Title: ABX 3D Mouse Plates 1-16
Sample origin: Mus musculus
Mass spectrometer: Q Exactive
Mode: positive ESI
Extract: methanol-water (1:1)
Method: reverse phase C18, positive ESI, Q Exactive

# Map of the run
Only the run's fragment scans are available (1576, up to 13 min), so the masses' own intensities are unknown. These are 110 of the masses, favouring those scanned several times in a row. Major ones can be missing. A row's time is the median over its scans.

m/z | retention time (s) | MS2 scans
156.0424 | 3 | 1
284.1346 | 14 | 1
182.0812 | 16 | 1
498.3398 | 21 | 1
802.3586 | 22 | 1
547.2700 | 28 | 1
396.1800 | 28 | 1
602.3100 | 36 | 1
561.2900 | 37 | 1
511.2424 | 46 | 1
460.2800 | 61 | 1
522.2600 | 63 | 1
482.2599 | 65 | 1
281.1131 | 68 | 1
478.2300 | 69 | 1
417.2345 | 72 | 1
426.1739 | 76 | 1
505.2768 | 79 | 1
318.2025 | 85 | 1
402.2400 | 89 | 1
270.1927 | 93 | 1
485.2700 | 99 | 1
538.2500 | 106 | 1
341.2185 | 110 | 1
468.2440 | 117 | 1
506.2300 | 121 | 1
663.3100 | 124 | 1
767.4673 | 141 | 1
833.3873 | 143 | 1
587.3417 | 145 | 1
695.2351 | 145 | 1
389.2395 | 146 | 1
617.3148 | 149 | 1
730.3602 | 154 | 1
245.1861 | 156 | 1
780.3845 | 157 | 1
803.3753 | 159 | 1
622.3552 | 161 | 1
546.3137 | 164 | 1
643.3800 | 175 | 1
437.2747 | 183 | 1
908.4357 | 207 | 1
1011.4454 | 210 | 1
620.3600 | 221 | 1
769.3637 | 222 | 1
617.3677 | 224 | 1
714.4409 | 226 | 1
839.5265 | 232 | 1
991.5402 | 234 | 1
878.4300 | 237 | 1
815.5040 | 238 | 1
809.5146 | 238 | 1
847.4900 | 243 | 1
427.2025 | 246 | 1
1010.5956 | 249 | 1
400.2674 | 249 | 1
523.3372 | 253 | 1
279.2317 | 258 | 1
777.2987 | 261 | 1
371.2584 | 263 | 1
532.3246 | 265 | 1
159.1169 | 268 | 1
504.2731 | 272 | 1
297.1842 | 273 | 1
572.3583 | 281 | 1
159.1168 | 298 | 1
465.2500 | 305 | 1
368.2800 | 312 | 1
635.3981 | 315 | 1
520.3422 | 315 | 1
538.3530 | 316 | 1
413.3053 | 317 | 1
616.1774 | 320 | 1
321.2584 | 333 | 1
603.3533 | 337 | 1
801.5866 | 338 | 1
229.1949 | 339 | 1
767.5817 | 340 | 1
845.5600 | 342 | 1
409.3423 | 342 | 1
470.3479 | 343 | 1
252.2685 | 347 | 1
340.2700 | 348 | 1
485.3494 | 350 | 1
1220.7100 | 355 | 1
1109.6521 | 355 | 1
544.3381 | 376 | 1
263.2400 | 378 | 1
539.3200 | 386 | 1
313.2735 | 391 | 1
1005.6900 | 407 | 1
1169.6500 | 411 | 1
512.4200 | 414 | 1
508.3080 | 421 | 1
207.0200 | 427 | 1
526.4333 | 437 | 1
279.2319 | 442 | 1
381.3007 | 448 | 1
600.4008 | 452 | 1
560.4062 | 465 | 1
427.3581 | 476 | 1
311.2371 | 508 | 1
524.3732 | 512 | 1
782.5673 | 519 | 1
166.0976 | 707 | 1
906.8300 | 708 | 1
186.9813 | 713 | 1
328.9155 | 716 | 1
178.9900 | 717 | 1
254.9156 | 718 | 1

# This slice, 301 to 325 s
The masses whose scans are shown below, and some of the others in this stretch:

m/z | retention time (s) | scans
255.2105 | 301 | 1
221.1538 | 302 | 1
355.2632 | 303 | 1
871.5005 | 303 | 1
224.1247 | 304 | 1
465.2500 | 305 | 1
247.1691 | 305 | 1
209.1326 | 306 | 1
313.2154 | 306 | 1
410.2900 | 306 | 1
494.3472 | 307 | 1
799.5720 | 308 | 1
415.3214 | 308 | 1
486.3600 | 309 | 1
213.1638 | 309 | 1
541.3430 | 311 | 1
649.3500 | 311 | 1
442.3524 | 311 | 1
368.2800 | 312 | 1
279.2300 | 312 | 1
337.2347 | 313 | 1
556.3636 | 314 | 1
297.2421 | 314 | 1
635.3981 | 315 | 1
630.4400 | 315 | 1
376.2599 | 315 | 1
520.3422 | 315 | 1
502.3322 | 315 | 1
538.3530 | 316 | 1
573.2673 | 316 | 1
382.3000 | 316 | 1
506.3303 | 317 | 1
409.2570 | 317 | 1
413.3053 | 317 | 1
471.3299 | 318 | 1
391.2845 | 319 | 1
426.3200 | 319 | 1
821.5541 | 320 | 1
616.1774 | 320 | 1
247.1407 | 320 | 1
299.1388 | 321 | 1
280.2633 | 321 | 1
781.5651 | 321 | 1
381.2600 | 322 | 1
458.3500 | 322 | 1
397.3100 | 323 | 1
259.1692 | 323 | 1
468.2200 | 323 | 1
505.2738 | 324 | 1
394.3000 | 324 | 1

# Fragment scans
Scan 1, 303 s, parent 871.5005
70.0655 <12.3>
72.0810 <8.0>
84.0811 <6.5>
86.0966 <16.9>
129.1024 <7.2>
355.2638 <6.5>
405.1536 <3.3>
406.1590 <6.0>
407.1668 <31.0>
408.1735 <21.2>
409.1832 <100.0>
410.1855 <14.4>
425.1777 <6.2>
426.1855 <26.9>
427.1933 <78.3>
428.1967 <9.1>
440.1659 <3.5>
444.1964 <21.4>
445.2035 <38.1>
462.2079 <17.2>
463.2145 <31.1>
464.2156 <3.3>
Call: Low-mass fragments fit 129.1024 C6H13N2O+, 86.0966 C5H12N+, 84.0811 C5H10N+, 72.0810 C4H10N+, 70.0655 C4H8N+. Often a marker: 86.0966 (leucine or isoleucine immonium); isomers are possible. No formula scored well. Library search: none.

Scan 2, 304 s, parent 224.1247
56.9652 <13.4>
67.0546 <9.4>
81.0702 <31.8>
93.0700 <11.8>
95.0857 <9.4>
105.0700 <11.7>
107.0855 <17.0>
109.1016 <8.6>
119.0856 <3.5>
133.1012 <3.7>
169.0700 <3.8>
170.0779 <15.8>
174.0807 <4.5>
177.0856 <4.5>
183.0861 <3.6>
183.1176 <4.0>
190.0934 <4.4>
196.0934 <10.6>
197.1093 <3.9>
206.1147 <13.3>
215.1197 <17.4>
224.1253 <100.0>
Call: Precursor loses H2O to 206.1147, C2H4 to 196.0934. Low-mass fragments fit 109.1016 C8H13+, 95.0857 C7H11+, 81.0702 C6H9+, 67.0546 C5H7+. No formula scored well. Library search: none.

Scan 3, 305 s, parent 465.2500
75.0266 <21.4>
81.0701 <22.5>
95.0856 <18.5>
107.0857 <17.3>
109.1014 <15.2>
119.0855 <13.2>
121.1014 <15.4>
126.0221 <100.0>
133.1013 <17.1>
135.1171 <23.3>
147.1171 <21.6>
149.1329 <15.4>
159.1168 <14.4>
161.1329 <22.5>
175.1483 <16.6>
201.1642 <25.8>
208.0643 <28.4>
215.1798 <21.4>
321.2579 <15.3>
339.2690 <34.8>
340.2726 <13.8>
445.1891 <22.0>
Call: Low-mass fragments fit 161.1329 C12H17+, 159.1168 C12H15+, 149.1329 C11H17+, 147.1171 C11H15+, 135.1171 C10H15+, 133.1013 C10H13+, 121.1014 C9H13+, 119.0855 C9H11+, 109.1014 C8H13+, 107.0857 C8H11+, 95.0856 C7H11+, 81.0701 C6H9+. No formula scored well. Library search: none.

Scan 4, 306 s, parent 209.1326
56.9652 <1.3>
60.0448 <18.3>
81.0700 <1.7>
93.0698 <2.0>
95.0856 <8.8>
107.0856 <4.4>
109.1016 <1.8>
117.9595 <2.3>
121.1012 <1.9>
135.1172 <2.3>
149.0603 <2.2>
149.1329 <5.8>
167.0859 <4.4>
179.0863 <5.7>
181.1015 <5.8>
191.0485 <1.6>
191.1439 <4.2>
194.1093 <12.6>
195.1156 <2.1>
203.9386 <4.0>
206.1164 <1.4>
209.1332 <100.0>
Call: Ion formula probably C16H17+. (p = 0.85).
Annotated peaks: 209.1332 precursor | 194.1093 C15H14+• | 181.1015 C14H13+ (C2H4 lost) | 179.0863 C14H11+ (C2H6 lost) | 167.0859 C13H11+ (C3H6 lost) | 121.1012 C9H13+ (C7H4 lost) | 109.1016 C8H13+ | 107.0856 C8H11+ | 95.0856 C7H11+ | 93.0698 C7H9+ | 81.0700 C6H9+

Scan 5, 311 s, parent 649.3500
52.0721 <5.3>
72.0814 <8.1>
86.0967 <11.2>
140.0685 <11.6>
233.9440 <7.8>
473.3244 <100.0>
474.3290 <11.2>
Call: Low-mass fragments fit 86.0967 C5H12N+, 72.0814 C4H10N+. No formula scored well. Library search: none.

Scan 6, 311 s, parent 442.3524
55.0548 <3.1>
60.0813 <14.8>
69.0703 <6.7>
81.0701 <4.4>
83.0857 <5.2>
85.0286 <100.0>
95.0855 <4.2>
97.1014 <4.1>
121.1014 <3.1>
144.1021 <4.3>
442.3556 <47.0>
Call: Level 3: CAR 18:1;O | C25H47NO5 | [M+H]+. The places of the oxygens and of any double bond are not determined.
Annotated peaks: 442.3556 precursor | 144.1021 C7H14NO2+ | 97.1014 C7H13+ | 95.0855 C7H11+ | 85.0286 C4H5O2+ | 83.0857 C6H11+ | 81.0701 C6H9+ | 69.0703 C5H9+ | 60.0813 C3H10N+

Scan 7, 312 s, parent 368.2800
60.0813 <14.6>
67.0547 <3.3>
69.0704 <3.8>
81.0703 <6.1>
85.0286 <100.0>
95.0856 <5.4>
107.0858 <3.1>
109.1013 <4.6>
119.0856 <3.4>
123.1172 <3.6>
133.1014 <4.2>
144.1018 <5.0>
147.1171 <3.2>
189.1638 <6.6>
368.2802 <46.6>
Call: Ion formula C21H38NO4+; adduct and structure open. (p = 1.00). Class: Fatty Acyls.
Annotated peaks: 368.2802 precursor | 189.1638 C14H21+ | 144.1018 C7H14NO2+ | 133.1014 C10H13+ | 109.1013 C8H13+ | 95.0856 C7H11+ | 85.0286 C4H5O2+ | 81.0703 C6H9+ | 60.0813 C3H10N+

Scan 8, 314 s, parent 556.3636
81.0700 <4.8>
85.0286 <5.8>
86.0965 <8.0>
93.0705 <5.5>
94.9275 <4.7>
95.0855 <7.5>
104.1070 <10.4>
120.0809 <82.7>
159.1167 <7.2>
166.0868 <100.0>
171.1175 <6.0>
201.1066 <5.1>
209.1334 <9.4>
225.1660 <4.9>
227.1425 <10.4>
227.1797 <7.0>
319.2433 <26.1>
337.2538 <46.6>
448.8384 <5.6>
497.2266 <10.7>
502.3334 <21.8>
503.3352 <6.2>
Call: [M+H]+ of C33H49NO6; best candidate, uncertain: Phe-CA, CC(CCC(=O)NC(Cc1ccccc1)C(=O)O)C1CCC2C3C(O)CC4CC(O)CCC4(C)C3CC(O)C12C. (p = 0.52).
Candidates for C33H49NO6 [M+H]+, with the chance of each: Phe-CA, CC(CCC(=O)NC(Cc1ccccc1)C(=O)O)C1CCC2C3C(O)CC4CC(O)CCC4(C)C3CC(O)C12C 0.52 | not listed 0.48
Annotated peaks: 502.3334 C33H44NO3+ (3 H2O lost) | 337.2538 C24H33O+ | 319.2433 C24H31+ | 227.1797 C17H23+ | 227.1425 C16H19O+ | 209.1334 C16H17+ | 171.1175 C13H15+ | 166.0868 C9H12NO2+ | 159.1167 C12H15+ | 120.0809 C8H10N+ | 104.1070 C5H14NO+ | 95.0855 C7H11+ | 93.0705 C7H9+ | 86.0965 C5H12N+ | 85.0286 C4H5O2+ | 81.0700 C6H9+

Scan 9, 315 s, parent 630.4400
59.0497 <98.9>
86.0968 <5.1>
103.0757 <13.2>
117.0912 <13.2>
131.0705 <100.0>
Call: Likely formula C30H60O12 ([M+NH4]+, ion C30H64NO12+). (p = 0.95).
Candidates for C30H60O12 [M+NH4]+, with the chance of each: CC(O)COC(C)COC(C)COC(C)COC(C)COC(C)COC(C)COC(C)COC(C)COC(C)C(=O)O (in silico) 0.11 | CC(O)COC(C)COC(C)COC(C)COC(C)COC(C)COC(C)COC(C)COC(C)COCCC(=O)O 0.04 | not listed 0.85
Annotated peaks: 131.0705 C6H11O3+ | 117.0912 C6H13O2+ | 103.0757 C5H11O2+ | 59.0497 C3H7O+

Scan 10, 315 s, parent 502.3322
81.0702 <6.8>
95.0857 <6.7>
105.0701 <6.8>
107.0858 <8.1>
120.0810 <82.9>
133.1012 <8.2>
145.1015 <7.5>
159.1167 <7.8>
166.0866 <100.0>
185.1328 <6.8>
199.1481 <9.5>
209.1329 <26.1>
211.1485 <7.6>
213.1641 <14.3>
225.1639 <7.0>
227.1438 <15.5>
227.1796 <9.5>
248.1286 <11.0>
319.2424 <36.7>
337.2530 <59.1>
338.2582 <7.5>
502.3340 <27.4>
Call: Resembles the [M+H-2H2O]+ spectrum of Phe-DCA (CC(CCC(=O)NC(Cc1ccccc1)C(=O)O)C1CCC2C3CCC4CC(O)CCC4(C)C3CC(O)C12C, m/z 504.3472); the precursor differs by -H2. Ion formula C33H44NO3+. The formula is firmer than the structure.
Annotated peaks: 502.3340 precursor | 337.2530 C24H33O+ | 319.2424 C24H31+ | 248.1286 C14H18NO3+ | 227.1796 C17H23+ | 227.1438 C16H19O+ | 225.1639 C17H21+ | 213.1641 C16H21+ | 211.1485 C16H19+ | 209.1329 C16H17+ | 199.1481 C15H19+ | 185.1328 C14H17+ | 166.0866 C9H12NO2+ | 159.1167 C12H15+ | 145.1015 C11H13+ | 133.1012 C10H13+ | 120.0810 C8H10N+ | 107.0858 C8H11+ | 105.0701 C8H9+ | 95.0857 C7H11+ | 81.0702 C6H9+

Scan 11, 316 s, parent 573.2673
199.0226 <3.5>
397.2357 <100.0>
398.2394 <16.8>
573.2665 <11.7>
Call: Ion formula probably C29H42NaO10+. (p = 0.51).
Annotated peaks: 573.2665 precursor | 397.2357 C23H34NaO4+

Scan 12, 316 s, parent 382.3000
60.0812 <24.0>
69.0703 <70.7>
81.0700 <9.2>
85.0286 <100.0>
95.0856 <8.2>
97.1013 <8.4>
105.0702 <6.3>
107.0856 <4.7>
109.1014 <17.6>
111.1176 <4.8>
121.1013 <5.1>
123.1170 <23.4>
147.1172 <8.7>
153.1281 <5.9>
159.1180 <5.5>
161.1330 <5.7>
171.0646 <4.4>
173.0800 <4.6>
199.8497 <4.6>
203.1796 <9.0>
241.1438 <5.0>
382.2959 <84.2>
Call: Low-mass fragments fit 161.1330 C12H17+, 153.1281 C10H17O+, 147.1172 C11H15+, 123.1170 C9H15+, 121.1013 C9H13+, 109.1014 C8H13+, 105.0702 C8H9+, 97.1013 C7H13+, 95.0856 C7H11+, 85.0286 C4H5O2+, 81.0700 C6H9+, 69.0703 C5H9+, 60.0812 C3H10N+. Often a marker: 85.0286 (the acylcarnitine marker); isomers are possible. No formula scored well. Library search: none.

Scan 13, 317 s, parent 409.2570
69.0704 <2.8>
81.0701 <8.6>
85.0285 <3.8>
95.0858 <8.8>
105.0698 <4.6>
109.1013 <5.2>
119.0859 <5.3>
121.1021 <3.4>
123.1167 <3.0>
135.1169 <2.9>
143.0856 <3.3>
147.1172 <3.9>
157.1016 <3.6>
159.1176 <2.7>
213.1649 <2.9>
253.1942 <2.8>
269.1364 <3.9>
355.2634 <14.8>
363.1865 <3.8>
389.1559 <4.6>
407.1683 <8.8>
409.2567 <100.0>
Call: Low-mass fragments fit 159.1176 C12H15+, 157.1016 C12H13+, 147.1172 C11H15+, 143.0856 C11H11+, 135.1169 C10H15+, 123.1167 C9H15+, 119.0859 C9H11+, 109.1013 C8H13+, 105.0698 C8H9+, 95.0858 C7H11+, 85.0285 C4H5O2+, 81.0701 C6H9+, 69.0704 C5H9+. No formula scored well. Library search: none.

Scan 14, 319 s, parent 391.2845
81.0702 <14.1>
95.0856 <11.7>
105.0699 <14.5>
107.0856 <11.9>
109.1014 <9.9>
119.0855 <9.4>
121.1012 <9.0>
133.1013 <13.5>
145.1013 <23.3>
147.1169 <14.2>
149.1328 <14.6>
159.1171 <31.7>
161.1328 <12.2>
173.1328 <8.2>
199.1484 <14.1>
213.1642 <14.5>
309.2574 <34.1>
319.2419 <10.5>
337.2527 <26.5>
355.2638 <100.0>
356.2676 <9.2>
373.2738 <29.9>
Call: C24H38O4, seen as [M+H]+. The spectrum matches 12-Ketolithocholic acid, CC(CCC(=O)O)C1CCC2C3CCC4CC(O)CCC4(C)C3CC(=O)C12C (MSI level 2). Stereochemistry is not determined.
Annotated peaks: 373.2738 C24H37O3+ (H2O lost) | 355.2638 C24H35O2+ (2 H2O lost) | 337.2527 C24H33O+ (3 H2O lost) | 319.2419 C24H31+ | 309.2574 C23H33+ | 213.1642 C16H21+ | 199.1484 C15H19+ | 173.1328 C13H17+ | 161.1328 C12H17+ | 159.1171 C12H15+ | 149.1328 C11H17+ | 147.1169 C11H15+ | 145.1013 C11H13+ | 133.1013 C10H13+ | 121.1012 C9H13+ | 119.0855 C9H11+ | 109.1014 C8H13+ | 107.0856 C8H11+ | 105.0699 C8H9+ | 95.0856 C7H11+ | 81.0702 C6H9+

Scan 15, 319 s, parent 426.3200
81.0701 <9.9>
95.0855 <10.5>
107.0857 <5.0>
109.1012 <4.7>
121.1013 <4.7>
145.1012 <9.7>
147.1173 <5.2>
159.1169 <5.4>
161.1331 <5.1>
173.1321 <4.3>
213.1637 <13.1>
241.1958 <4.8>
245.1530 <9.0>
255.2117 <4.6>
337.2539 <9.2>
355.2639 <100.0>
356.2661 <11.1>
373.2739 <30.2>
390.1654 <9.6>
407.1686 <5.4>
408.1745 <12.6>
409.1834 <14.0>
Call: Level 3: C24H40O5 | [M+NH4]+ | cholic acid or isomer | CC(CCC(=O)O)C1CCC2C3C(O)CC4CC(O)CCC4(C)C3CC(O)C12C.
Annotated peaks: 373.2739 C24H37O3+ (2 H2O + NH3 lost) | 355.2639 C24H35O2+ | 337.2539 C24H33O+ | 213.1637 C16H21+ | 173.1321 C13H17+ | 161.1331 C12H17+ | 159.1169 C12H15+ | 147.1173 C11H15+ | 145.1012 C11H13+ | 121.1013 C9H13+ | 109.1012 C8H13+ | 107.0857 C8H11+ | 95.0855 C7H11+ | 81.0701 C6H9+

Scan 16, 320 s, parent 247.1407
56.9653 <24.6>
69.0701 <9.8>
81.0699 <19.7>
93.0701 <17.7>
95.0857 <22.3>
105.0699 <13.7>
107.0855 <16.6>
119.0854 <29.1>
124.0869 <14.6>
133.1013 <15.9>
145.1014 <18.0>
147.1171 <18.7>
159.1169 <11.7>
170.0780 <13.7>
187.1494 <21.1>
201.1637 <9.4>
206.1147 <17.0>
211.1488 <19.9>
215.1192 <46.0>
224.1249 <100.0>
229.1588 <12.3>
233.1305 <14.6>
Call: Ion formula probably C9H19N4O4+. This spectrum alone may not be enough to confirm it. Some main peaks are unassigned, so the spectrum may be mixed.

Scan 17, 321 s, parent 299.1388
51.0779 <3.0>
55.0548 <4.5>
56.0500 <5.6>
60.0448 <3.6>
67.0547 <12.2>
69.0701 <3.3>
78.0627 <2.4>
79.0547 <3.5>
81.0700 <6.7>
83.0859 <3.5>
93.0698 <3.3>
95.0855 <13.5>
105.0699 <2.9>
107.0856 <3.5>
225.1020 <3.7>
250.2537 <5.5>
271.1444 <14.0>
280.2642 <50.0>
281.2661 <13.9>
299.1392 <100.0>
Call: Ion formula probably C17H19N2O3+. A better scan would help confirm this.

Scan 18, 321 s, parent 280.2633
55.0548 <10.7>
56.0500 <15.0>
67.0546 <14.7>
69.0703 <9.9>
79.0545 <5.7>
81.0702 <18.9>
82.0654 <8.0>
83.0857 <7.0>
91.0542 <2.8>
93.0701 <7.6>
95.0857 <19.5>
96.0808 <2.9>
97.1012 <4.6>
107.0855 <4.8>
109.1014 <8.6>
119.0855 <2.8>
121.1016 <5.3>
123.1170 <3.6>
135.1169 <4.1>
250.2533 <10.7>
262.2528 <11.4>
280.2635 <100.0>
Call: Ion formula C18H34NO+; adduct and structure open. (p = 0.99).
Annotated peaks: 280.2635 precursor | 262.2528 C18H32N+ (H2O lost) | 250.2533 C17H32N+ (CH2O lost) | 135.1169 C10H15+ | 123.1170 C9H15+ | 121.1016 C9H13+ | 119.0855 C9H11+ | 109.1014 C8H13+ | 107.0855 C8H11+ | 97.1012 C7H13+ | 96.0808 C6H10N+ | 95.0857 C7H11+ | 93.0701 C7H9+ | 91.0542 C7H7+ | 83.0857 C6H11+ | 82.0654 C5H8N+ | 81.0702 C6H9+ | 79.0545 C6H7+ | 69.0703 C5H9+ | 67.0546 C5H7+ | 56.0500 C3H6N+ | 55.0548 C4H7+

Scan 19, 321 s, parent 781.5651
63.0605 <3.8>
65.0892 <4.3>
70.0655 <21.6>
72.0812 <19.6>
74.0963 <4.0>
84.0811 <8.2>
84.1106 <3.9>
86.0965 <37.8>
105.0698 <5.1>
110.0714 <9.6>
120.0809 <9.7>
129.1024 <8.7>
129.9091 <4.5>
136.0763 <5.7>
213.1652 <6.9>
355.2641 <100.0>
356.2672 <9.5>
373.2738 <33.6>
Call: Low-mass fragments fit 136.0763 C8H10NO+, 129.1024 C6H13N2O+, 120.0809 C8H10N+, 110.0714 C5H8N3+, 105.0698 C8H9+, 86.0965 C5H12N+, 84.0811 C5H10N+, 72.0812 C4H10N+, 70.0655 C4H8N+. Often a marker: 86.0965 (leucine or isoleucine immonium), 70.0655 (proline immonium); isomers are possible. No formula scored well. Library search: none.

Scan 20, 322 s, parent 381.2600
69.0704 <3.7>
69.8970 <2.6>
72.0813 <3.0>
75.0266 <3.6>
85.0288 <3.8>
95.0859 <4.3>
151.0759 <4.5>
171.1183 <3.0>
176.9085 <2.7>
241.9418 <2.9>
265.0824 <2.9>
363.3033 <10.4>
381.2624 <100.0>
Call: Low-mass fragments fit 151.0759 C9H11O2+, 95.0859 C7H11+, 85.0288 C4H5O2+, 72.0813 C4H10N+, 69.0704 C5H9+. No formula scored well. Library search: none.

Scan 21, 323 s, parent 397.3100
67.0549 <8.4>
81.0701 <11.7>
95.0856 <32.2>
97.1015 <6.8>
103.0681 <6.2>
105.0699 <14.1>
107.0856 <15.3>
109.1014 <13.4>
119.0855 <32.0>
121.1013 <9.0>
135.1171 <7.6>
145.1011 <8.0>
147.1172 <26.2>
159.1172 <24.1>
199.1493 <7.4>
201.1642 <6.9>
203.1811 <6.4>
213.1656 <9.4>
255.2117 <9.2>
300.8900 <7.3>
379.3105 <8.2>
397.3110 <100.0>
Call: Ion formula C27H41O2+; adduct and structure open. (p = 1.00). Class: Steroids and steroid derivatives.
Annotated peaks: 397.3110 precursor | 255.2117 C19H27+ | 201.1642 C15H21+ | 199.1493 C15H19+ | 159.1172 C12H15+ | 147.1172 C11H15+ | 145.1011 C11H13+ | 135.1171 C10H15+ | 121.1013 C9H13+ | 119.0855 C9H11+ | 109.1014 C8H13+ | 107.0856 C8H11+ | 105.0699 C8H9+ | 97.1015 C7H13+ | 95.0856 C7H11+ | 81.0701 C6H9+ | 67.0549 C5H7+

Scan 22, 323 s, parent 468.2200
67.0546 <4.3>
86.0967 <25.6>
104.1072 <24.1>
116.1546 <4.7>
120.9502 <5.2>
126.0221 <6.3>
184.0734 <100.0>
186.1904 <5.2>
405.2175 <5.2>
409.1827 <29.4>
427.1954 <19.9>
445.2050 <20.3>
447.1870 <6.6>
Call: Low-mass fragments fit 104.1072 C5H14NO+, 86.0967 C5H12N+. Often a marker: 104.1072 (choline); isomers are possible. Ranked ion formulas (unconfirmed): C21H35NNaO9+, score 0.37; C27H34NO4S+, score 0.36. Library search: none.

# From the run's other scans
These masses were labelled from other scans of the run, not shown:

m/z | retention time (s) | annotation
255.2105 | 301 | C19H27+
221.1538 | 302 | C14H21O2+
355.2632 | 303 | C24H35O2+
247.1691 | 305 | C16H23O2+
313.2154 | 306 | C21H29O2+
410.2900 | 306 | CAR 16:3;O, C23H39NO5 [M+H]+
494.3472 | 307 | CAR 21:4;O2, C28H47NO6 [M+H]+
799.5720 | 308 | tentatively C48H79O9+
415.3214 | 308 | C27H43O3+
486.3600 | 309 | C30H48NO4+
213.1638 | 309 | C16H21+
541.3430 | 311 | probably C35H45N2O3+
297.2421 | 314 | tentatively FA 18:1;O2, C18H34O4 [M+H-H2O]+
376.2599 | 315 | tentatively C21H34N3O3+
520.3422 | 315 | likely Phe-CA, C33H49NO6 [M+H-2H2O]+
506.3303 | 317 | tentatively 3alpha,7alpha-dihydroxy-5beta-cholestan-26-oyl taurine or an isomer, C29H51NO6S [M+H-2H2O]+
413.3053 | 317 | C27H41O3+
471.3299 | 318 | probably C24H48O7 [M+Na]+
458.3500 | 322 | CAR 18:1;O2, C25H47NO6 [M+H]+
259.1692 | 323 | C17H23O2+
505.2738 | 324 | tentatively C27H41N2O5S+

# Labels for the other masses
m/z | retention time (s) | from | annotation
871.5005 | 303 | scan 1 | unlabelled
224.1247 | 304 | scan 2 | unlabelled
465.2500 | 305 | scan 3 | unlabelled
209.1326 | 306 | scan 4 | tentatively C16H17+
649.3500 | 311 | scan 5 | unlabelled
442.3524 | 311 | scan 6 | CAR 18:1;O, C25H47NO5 [M+H]+
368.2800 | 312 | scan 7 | C21H38NO4+
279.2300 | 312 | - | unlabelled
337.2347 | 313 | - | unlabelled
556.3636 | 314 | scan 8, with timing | probably [M+H]+ of the molecule that gives 520.3422 (likely Phe-CA)
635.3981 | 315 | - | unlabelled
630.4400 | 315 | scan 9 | probably C30H60O12 [M+NH4]+
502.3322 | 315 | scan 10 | C33H44NO3+
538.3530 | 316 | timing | probably [M+H-H2O]+ of the molecule that gives 520.3422 (likely Phe-CA)
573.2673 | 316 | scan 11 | tentatively C29H42NaO10+
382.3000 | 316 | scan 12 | unlabelled
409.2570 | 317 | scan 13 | unlabelled
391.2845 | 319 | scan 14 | putatively 12-Ketolithocholic acid, C24H38O4 [M+H]+
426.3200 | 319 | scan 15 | tentatively cholic acid or an isomer, C24H40O5 [M+NH4]+
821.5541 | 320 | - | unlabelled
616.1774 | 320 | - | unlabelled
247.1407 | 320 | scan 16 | tentatively C9H19N4O4+ (the spectrum may be mixed)
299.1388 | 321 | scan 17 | tentatively C17H19N2O3+
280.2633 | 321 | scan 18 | C18H34NO+
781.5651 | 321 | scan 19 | unlabelled
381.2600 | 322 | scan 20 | unlabelled
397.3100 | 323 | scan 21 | C27H41O2+
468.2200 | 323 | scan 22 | unlabelled
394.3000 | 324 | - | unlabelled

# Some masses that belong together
- At 315 s, 3 masses probably come from one molecule, likely Phe-CA (C33H49NO6): 520.3422 [M+H-2H2O]+, 556.3636 [M+H]+ and 538.3530 [M+H-H2O]+.